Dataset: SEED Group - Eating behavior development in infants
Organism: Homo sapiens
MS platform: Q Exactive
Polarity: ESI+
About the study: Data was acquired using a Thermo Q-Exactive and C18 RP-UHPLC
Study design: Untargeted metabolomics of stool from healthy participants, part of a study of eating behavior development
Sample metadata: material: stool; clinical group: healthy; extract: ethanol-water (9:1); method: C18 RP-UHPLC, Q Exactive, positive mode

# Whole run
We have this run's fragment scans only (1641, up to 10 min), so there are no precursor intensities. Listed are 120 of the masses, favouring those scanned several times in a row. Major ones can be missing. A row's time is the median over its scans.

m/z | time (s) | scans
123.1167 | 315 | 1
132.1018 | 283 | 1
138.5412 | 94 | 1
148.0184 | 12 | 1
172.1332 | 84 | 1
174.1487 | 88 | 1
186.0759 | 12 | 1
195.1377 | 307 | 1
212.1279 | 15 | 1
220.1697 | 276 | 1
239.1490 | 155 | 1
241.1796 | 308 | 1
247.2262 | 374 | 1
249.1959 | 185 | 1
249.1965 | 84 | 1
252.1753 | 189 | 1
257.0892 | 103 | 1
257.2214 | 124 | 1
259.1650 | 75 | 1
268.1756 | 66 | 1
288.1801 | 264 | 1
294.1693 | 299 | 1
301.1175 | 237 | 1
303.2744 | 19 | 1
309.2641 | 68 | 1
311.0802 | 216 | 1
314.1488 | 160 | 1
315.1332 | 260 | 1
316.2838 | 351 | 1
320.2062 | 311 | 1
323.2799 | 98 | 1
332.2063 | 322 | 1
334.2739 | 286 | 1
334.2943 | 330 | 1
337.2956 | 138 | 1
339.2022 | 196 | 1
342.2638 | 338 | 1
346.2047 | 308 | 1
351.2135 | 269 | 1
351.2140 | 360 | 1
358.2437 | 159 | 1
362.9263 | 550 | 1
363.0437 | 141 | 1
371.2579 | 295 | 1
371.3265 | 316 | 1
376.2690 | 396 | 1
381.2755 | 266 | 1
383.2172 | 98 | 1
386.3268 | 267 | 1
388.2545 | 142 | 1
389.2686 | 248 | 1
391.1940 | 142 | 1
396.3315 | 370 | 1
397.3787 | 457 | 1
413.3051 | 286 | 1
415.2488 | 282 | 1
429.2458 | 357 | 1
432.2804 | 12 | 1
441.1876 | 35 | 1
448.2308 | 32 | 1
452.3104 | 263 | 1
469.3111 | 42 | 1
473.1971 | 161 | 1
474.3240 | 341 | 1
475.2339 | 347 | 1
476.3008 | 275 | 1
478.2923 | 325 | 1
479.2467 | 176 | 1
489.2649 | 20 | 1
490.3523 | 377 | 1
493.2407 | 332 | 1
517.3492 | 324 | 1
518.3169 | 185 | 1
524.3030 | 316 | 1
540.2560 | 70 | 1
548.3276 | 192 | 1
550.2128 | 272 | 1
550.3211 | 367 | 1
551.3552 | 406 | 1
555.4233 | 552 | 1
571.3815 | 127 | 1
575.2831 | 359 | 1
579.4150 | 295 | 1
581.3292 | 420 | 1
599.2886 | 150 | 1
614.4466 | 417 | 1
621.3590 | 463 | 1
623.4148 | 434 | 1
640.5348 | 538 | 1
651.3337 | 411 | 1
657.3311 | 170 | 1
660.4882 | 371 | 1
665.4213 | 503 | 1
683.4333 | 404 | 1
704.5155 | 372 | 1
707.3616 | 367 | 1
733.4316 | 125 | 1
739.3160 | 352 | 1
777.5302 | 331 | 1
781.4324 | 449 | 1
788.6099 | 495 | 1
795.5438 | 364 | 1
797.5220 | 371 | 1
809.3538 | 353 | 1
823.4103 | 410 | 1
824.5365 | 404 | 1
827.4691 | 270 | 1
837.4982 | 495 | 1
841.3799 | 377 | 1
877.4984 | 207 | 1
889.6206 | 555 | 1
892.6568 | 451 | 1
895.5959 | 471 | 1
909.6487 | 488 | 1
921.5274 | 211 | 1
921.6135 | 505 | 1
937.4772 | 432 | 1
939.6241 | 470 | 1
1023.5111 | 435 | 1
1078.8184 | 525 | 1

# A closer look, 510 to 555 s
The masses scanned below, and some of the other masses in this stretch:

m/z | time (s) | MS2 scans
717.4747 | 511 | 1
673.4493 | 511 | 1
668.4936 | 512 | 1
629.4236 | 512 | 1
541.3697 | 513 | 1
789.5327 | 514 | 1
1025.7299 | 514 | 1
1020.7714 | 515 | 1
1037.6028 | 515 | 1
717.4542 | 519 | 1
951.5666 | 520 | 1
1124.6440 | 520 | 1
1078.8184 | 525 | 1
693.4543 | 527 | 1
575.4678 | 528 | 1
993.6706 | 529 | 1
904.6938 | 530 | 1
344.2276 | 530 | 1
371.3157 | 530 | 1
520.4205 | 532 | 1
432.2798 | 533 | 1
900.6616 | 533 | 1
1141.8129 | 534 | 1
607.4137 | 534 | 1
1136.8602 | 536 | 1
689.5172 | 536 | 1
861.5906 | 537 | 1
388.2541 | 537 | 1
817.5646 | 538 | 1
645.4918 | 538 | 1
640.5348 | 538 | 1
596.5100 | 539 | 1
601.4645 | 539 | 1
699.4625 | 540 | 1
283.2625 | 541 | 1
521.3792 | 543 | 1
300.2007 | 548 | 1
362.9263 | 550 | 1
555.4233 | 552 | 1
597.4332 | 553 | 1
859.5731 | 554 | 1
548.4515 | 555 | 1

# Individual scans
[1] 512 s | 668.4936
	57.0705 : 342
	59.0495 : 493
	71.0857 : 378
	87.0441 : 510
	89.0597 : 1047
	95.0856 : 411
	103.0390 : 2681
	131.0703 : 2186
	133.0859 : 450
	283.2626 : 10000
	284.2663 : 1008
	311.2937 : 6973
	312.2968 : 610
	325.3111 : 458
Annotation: Tentatively CCCCCCCCCCCCCCCCCC(=O)OCCOCCOCCOCCOCCOCCOCCOCC(=O)O or a related isomer (C34H66O11, [M+NH4]+).
Assigned peaks: m/z 325.3111 C21H41O2+; m/z 311.2937 C20H39O2+; m/z 283.2626 C18H35O2+; m/z 131.0703 C6H11O3+; m/z 103.0390 C4H7O3+; m/z 95.0856 C7H11+; m/z 89.0597 C4H9O2+; m/z 87.0441 C4H7O2+; m/z 59.0495 C3H7O+

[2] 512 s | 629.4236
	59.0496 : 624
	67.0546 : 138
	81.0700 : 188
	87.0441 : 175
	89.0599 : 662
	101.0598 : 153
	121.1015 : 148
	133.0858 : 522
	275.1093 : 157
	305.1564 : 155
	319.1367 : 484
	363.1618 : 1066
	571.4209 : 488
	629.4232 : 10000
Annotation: Tentatively CCCCCCCCCCCCCCCCCC(=O)OCCOCCOCCOCCOCCOCCOCC(=O)O or a related isomer (C32H62O10, [M+Na]+).
Chance of each structure for C32H62O10 [M+Na]+: CCCCCCCCCCCCCCCCCC(=O)OCCOCCOCCOCCOCCOCCOCC(=O)O, p=0.39; other, p=0.61
Assigned peaks: m/z 629.4232 C32H62NaO10+ (precursor); m/z 363.1618 C14H28NaO9+; m/z 319.1367 C12H24NaO8+; m/z 305.1564 C12H26NaO7+; m/z 275.1093 C10H20NaO7+; m/z 101.0598 C5H9O2+; m/z 89.0599 C4H9O2+; m/z 87.0441 C4H7O2+; m/z 81.0700 C6H9+; m/z 67.0546 C5H7+; m/z 59.0496 C3H7O+

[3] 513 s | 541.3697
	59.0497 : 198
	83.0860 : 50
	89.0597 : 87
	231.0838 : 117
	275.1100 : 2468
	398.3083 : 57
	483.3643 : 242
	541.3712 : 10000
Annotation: Likely CCCCCCCCCCCCCCCCCC(=O)OCCOCCOCCOCCOCC(=O)O or a close isomer (C28H54O8, [M+Na]+). Likely class: Carboxylic acids and derivatives.
Assigned peaks: m/z 541.3712 C28H54NaO8+ (precursor); m/z 483.3643 C26H52NaO6+ loss of C2H2O2; m/z 275.1100 C10H20NaO7+; m/z 231.0838 C8H16NaO6+; m/z 59.0497 C3H7O+

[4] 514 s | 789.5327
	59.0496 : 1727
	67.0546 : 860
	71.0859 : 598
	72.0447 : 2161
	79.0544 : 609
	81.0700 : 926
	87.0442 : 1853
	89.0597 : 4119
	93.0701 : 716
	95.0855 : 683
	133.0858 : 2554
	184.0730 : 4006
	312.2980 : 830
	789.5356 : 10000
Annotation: By mass alone: 95.0855 C7H11+, 93.0701 C7H9+, 89.0597 C4H9O2+, 87.0442 C4H7O2+, 81.0700 C6H9+, 79.0544 C6H7+, 72.0447 C3H6NO+, 71.0859 C5H11+, 67.0546 C5H7+, 59.0496 C3H7O+. Often a marker: 89.0597 (polyethylene glycol unit); isomers are possible.

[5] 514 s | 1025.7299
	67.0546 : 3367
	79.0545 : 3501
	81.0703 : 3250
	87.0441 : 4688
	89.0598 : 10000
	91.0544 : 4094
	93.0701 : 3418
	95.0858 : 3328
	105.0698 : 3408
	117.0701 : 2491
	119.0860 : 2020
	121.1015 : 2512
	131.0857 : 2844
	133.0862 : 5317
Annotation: By mass alone: 131.0857 C10H11+, 119.0860 C9H11+, 117.0701 C9H9+, 105.0698 C8H9+, 95.0858 C7H11+, 93.0701 C7H9+, 91.0544 C7H7+, 89.0598 C4H9O2+, 87.0441 C4H7O2+, 81.0703 C6H9+, 79.0545 C6H7+, 67.0546 C5H7+. Often a marker: 91.0544 (benzyl or tropylium), 89.0598 (polyethylene glycol unit); isomers are possible.

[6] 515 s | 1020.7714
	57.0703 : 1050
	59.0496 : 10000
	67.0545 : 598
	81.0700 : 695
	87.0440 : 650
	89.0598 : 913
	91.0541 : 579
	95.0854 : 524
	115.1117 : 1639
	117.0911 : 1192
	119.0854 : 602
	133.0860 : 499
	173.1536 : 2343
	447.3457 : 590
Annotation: By mass alone: 119.0854 C9H11+, 117.0911 C6H13O2+, 115.1117 C7H15O+, 95.0854 C7H11+, 91.0541 C7H7+, 89.0598 C4H9O2+, 87.0440 C4H7O2+, 81.0700 C6H9+, 67.0545 C5H7+, 59.0496 C3H7O+, 57.0703 C4H9+.

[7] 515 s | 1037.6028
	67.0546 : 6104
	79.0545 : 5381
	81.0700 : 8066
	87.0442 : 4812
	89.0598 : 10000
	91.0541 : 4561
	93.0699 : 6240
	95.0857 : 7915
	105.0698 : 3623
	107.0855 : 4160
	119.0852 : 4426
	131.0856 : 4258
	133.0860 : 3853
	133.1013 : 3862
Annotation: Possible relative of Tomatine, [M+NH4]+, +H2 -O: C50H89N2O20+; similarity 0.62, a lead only. By mass alone: 131.0856 C10H11+, 119.0852 C9H11+, 107.0855 C8H11+, 105.0698 C8H9+, 95.0857 C7H11+, 93.0699 C7H9+, 91.0541 C7H7+, 89.0598 C4H9O2+, 87.0442 C4H7O2+, 81.0700 C6H9+, 79.0545 C6H7+, 67.0546 C5H7+. Often a marker: 91.0541 (benzyl or tropylium), 89.0598 (polyethylene glycol unit); isomers are possible.

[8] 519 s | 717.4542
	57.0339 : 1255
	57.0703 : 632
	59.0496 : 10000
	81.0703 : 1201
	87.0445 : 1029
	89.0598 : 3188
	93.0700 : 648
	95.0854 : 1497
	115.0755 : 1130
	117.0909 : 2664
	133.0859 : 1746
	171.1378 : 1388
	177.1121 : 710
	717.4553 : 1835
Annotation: Tentative formulas, best first: C39H66NaO10+ 0.22. By mass alone: 115.0755 C6H11O2+, 95.0854 C7H11+, 93.0700 C7H9+, 89.0598 C4H9O2+, 87.0445 C4H7O2+, 81.0703 C6H9+, 59.0496 C3H7O+, 57.0703 C4H9+, 57.0339 C3H5O+. Often a marker: 89.0598 (polyethylene glycol unit); isomers are possible.

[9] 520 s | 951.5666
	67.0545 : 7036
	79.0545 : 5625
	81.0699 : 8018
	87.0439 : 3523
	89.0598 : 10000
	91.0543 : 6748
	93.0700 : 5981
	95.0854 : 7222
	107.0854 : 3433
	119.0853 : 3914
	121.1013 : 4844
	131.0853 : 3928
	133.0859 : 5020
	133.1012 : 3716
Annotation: By mass alone: 131.0853 C10H11+, 119.0853 C9H11+, 107.0854 C8H11+, 95.0854 C7H11+, 93.0700 C7H9+, 91.0543 C7H7+, 89.0598 C4H9O2+, 87.0439 C4H7O2+, 81.0699 C6H9+, 79.0545 C6H7+, 67.0545 C5H7+. Often a marker: 91.0543 (benzyl or tropylium), 89.0598 (polyethylene glycol unit); isomers are possible.

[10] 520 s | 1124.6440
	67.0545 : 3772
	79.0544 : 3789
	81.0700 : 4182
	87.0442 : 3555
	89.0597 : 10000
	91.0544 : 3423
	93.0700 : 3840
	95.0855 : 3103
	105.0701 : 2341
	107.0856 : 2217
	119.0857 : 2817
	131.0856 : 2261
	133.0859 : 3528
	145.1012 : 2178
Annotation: By mass alone: 145.1012 C11H13+, 131.0856 C10H11+, 119.0857 C9H11+, 107.0856 C8H11+, 105.0701 C8H9+, 95.0855 C7H11+, 93.0700 C7H9+, 91.0544 C7H7+, 89.0597 C4H9O2+, 87.0442 C4H7O2+, 81.0700 C6H9+, 79.0544 C6H7+, 67.0545 C5H7+. Often a marker: 91.0544 (benzyl or tropylium), 89.0597 (polyethylene glycol unit); isomers are possible.

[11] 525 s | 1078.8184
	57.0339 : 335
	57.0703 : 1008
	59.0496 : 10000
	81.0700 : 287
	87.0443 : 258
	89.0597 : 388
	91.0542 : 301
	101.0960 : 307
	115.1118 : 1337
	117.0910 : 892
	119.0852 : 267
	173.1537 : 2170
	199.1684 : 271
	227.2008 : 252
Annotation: By mass alone: 173.1537 C10H21O2+, 117.0910 C6H13O2+, 115.1118 C7H15O+, 59.0496 C3H7O+, 57.0703 C4H9+.

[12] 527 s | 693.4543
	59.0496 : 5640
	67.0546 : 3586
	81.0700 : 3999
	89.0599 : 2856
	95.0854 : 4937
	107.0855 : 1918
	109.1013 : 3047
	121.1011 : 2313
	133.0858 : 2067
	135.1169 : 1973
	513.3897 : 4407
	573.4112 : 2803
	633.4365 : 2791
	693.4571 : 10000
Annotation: Ion C37H66NaO10+, likely [M+Na]+ of C37H66O10; structure open.
Assigned peaks: m/z 693.4571 C37H66NaO10+ (precursor); m/z 573.4112 C33H58NaO6+; m/z 513.3897 C31H54NaO4+; m/z 135.1169 C10H15+; m/z 109.1013 C8H13+; m/z 107.0855 C8H11+; m/z 95.0854 C7H11+; m/z 81.0700 C6H9+; m/z 67.0546 C5H7+; m/z 59.0496 C3H7O+

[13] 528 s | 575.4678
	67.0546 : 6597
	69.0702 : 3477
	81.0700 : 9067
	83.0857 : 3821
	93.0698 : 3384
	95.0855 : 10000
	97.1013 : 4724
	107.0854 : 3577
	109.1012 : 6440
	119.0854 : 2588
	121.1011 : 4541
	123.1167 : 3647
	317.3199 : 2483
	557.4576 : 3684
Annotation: Tentative composition C36H63O5+.
Assigned peaks: m/z 557.4576 C36H61O4+ loss of H2O; m/z 317.3199 C23H41+; m/z 123.1167 C9H15+; m/z 119.0854 C9H11+; m/z 109.1012 C8H13+; m/z 107.0854 C8H11+; m/z 97.1013 C7H13+; m/z 95.0855 C7H11+; m/z 93.0698 C7H9+; m/z 83.0857 C6H11+; m/z 81.0700 C6H9+; m/z 69.0702 C5H9+; m/z 67.0546 C5H7+

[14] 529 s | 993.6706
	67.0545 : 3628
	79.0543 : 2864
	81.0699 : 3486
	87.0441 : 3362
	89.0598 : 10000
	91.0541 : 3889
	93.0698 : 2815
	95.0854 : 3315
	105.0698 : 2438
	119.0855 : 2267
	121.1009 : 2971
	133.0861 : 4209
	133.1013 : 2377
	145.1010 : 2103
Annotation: Tentative composition C50H98NaO17+. Another ion of the same compound would help confirm this.
Assigned peaks: m/z 145.1010 C11H13+; m/z 119.0855 C9H11+; m/z 105.0698 C8H9+; m/z 95.0854 C7H11+; m/z 93.0698 C7H9+; m/z 91.0541 C7H7+; m/z 89.0598 C4H9O2+; m/z 87.0441 C4H7O2+; m/z 81.0699 C6H9+; m/z 79.0543 C6H7+; m/z 67.0545 C5H7+

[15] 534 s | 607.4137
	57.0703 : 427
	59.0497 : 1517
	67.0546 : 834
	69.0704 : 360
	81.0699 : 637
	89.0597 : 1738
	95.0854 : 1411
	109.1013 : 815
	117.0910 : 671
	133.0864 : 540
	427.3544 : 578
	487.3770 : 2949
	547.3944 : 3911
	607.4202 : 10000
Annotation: Ion C33H60NaO8+, likely [M+Na]+ of C33H60O8; structure open.
Assigned peaks: m/z 607.4202 C33H60NaO8+ (precursor); m/z 547.3944 C31H56NaO6+ loss of C2H4O2; m/z 427.3544 C27H48NaO2+; m/z 117.0910 C6H13O2+; m/z 109.1013 C8H13+; m/z 95.0854 C7H11+; m/z 81.0699 C6H9+; m/z 69.0704 C5H9+; m/z 67.0546 C5H7+; m/z 59.0497 C3H7O+; m/z 57.0703 C4H9+

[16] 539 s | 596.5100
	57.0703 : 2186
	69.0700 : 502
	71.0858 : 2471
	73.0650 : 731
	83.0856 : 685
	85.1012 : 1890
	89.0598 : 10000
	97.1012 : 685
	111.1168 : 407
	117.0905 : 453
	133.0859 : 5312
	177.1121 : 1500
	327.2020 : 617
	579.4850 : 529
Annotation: Tentatively CCCCCCCCCCCCCCCCCCOCCOCCOCCOCCOCCOCCOCCO or a related isomer (C32H66O8, [M+NH4]+). Likely class: Organooxygen compounds.
Assigned peaks: m/z 579.4850 C32H67O8+ loss of NH3; m/z 327.2020 C14H31O8+; m/z 117.0905 C6H13O2+; m/z 111.1168 C8H15+; m/z 97.1012 C7H13+; m/z 85.1012 C6H13+; m/z 83.0856 C6H11+; m/z 73.0650 C4H9O+; m/z 71.0858 C5H11+; m/z 69.0700 C5H9+; m/z 57.0703 C4H9+

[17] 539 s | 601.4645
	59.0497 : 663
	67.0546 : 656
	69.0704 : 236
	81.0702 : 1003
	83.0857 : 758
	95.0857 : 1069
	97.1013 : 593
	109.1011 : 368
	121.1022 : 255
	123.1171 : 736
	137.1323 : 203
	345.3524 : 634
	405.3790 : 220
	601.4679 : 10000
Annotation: Elutes with scan 16, and together they fit one molecule, C32H66O8, as [M+NH4]+ there and [M+Na]+ here. That would make the ion C32H66NaO8+.
Assigned peaks: m/z 601.4679 C32H66NaO8+ (precursor); m/z 137.1323 C10H17+; m/z 123.1171 C9H15+; m/z 109.1011 C8H13+; m/z 97.1013 C7H13+; m/z 95.0857 C7H11+; m/z 83.0857 C6H11+; m/z 81.0702 C6H9+; m/z 69.0704 C5H9+; m/z 67.0546 C5H7+; m/z 59.0497 C3H7O+

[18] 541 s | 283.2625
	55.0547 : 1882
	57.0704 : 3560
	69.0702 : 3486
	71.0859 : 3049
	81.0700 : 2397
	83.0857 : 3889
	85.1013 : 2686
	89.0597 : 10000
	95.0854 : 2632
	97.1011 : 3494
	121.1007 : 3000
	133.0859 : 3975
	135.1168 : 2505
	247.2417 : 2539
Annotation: A weak lead: FA 18:1, C18H34O2, [M+H]+.
Assigned peaks: m/z 247.2417 C18H31+ loss of 2 H2O; m/z 135.1168 C10H15+; m/z 97.1011 C7H13+; m/z 95.0854 C7H11+; m/z 85.1013 C6H13+; m/z 83.0857 C6H11+; m/z 81.0700 C6H9+; m/z 71.0859 C5H11+; m/z 69.0702 C5H9+; m/z 57.0704 C4H9+; m/z 55.0547 C4H7+

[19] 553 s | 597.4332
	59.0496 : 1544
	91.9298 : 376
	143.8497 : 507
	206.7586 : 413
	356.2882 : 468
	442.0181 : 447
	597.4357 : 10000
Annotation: Ion formula C32H62NaO8+; adduct and structure open. Another ion of the same compound would help confirm this.

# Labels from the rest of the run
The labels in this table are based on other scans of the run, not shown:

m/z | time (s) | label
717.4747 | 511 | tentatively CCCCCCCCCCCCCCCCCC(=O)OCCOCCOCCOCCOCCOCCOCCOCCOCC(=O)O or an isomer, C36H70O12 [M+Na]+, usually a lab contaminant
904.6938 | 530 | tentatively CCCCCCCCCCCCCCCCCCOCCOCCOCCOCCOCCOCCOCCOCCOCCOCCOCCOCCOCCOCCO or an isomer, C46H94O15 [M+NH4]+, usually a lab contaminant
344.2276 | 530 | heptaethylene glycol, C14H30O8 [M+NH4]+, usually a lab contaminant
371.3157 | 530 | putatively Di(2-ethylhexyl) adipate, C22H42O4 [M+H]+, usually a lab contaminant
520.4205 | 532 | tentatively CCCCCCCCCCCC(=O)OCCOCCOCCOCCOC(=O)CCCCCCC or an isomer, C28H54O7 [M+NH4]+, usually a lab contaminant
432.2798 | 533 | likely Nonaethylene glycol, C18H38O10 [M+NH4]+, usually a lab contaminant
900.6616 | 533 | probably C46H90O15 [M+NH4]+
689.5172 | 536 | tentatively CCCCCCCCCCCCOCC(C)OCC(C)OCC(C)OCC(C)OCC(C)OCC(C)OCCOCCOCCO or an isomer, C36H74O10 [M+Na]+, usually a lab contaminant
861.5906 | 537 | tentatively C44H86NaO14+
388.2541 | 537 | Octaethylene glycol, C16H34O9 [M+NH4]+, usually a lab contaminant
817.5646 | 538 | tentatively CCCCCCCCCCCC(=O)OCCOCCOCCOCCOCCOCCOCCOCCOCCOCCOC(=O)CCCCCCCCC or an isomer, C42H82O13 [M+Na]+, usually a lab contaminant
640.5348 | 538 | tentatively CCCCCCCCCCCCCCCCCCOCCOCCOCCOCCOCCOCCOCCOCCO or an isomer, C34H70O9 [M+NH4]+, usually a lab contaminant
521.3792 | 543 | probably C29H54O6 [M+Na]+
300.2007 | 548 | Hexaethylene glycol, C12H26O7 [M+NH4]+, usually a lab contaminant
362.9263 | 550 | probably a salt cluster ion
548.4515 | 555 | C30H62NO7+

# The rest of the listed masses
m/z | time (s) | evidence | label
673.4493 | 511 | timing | probably [M+Na]+ of the molecule that gives 668.4936 (C34H66O11), usually a lab contaminant
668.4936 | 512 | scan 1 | tentatively CCCCCCCCCCCCCCCCCC(=O)OCCOCCOCCOCCOCCOCCOCCOCC(=O)O or an isomer, C34H66O11 [M+NH4]+, usually a lab contaminant
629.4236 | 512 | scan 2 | tentatively CCCCCCCCCCCCCCCCCC(=O)OCCOCCOCCOCCOCCOCCOCC(=O)O or an isomer, C32H62O10 [M+Na]+, usually a lab contaminant
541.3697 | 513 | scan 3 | likely CCCCCCCCCCCCCCCCCC(=O)OCCOCCOCCOCCOCC(=O)O or an isomer, C28H54O8 [M+Na]+, usually a lab contaminant
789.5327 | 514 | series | probably a PEG-type polymer or detergent, one of a series 44.026 Da apart in neutral mass
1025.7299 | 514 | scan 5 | not assigned
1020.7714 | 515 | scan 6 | not assigned
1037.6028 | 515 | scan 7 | not assigned
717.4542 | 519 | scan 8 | not assigned
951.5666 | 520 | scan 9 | not assigned
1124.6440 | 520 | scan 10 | not assigned
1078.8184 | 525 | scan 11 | not assigned
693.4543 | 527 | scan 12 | probably C37H66O10 [M+Na]+
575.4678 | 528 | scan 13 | tentatively C36H63O5+
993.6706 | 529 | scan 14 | tentatively C50H98NaO17+
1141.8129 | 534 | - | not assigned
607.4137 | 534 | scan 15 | probably C33H60O8 [M+Na]+
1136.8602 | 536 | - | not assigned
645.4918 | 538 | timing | probably [M+Na]+ of the molecule that gives 640.5348 (tentatively CCCCCCCCCCCCCCCCCCOCCOCCOCCOCCOCCOCCOCCOCCO or an isomer), usually a lab contaminant
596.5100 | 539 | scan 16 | tentatively CCCCCCCCCCCCCCCCCCOCCOCCOCCOCCOCCOCCOCCO or an isomer, C32H66O8 [M+NH4]+, usually a lab contaminant
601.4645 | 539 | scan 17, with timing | probably [M+Na]+ of the molecule that gives 596.5100 (tentatively CCCCCCCCCCCCCCCCCCOCCOCCOCCOCCOCCOCCOCCO or an isomer), usually a lab contaminant
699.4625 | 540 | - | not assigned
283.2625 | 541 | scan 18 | tentatively FA 18:1, C18H34O2 [M+H]+
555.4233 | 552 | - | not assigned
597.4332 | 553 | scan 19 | probably C32H62NaO8+
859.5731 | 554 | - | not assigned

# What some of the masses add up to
- At 512 s, 2 masses probably come from one molecule, tentatively CCCCCCCCCCCCCCCCCC(=O)OCCOCCOCCOCCOCCOCCOCCOCC(=O)O or an isomer (C34H66O11), usually a lab contaminant: 668.4936 [M+NH4]+ and 673.4493 [M+Na]+.
- At 538 s, 2 masses probably come from one molecule, tentatively CCCCCCCCCCCCCCCCCCOCCOCCOCCOCCOCCOCCOCCOCCO or an isomer (C34H70O9), usually a lab contaminant: 640.5348 [M+NH4]+ and 645.4918 [M+Na]+.
- At 539 s, 2 masses probably come from one molecule, tentatively CCCCCCCCCCCCCCCCCCOCCOCCOCCOCCOCCOCCOCCO or an isomer (C32H66O8), usually a lab contaminant: 596.5100 [M+NH4]+ and 601.4645 [M+Na]+.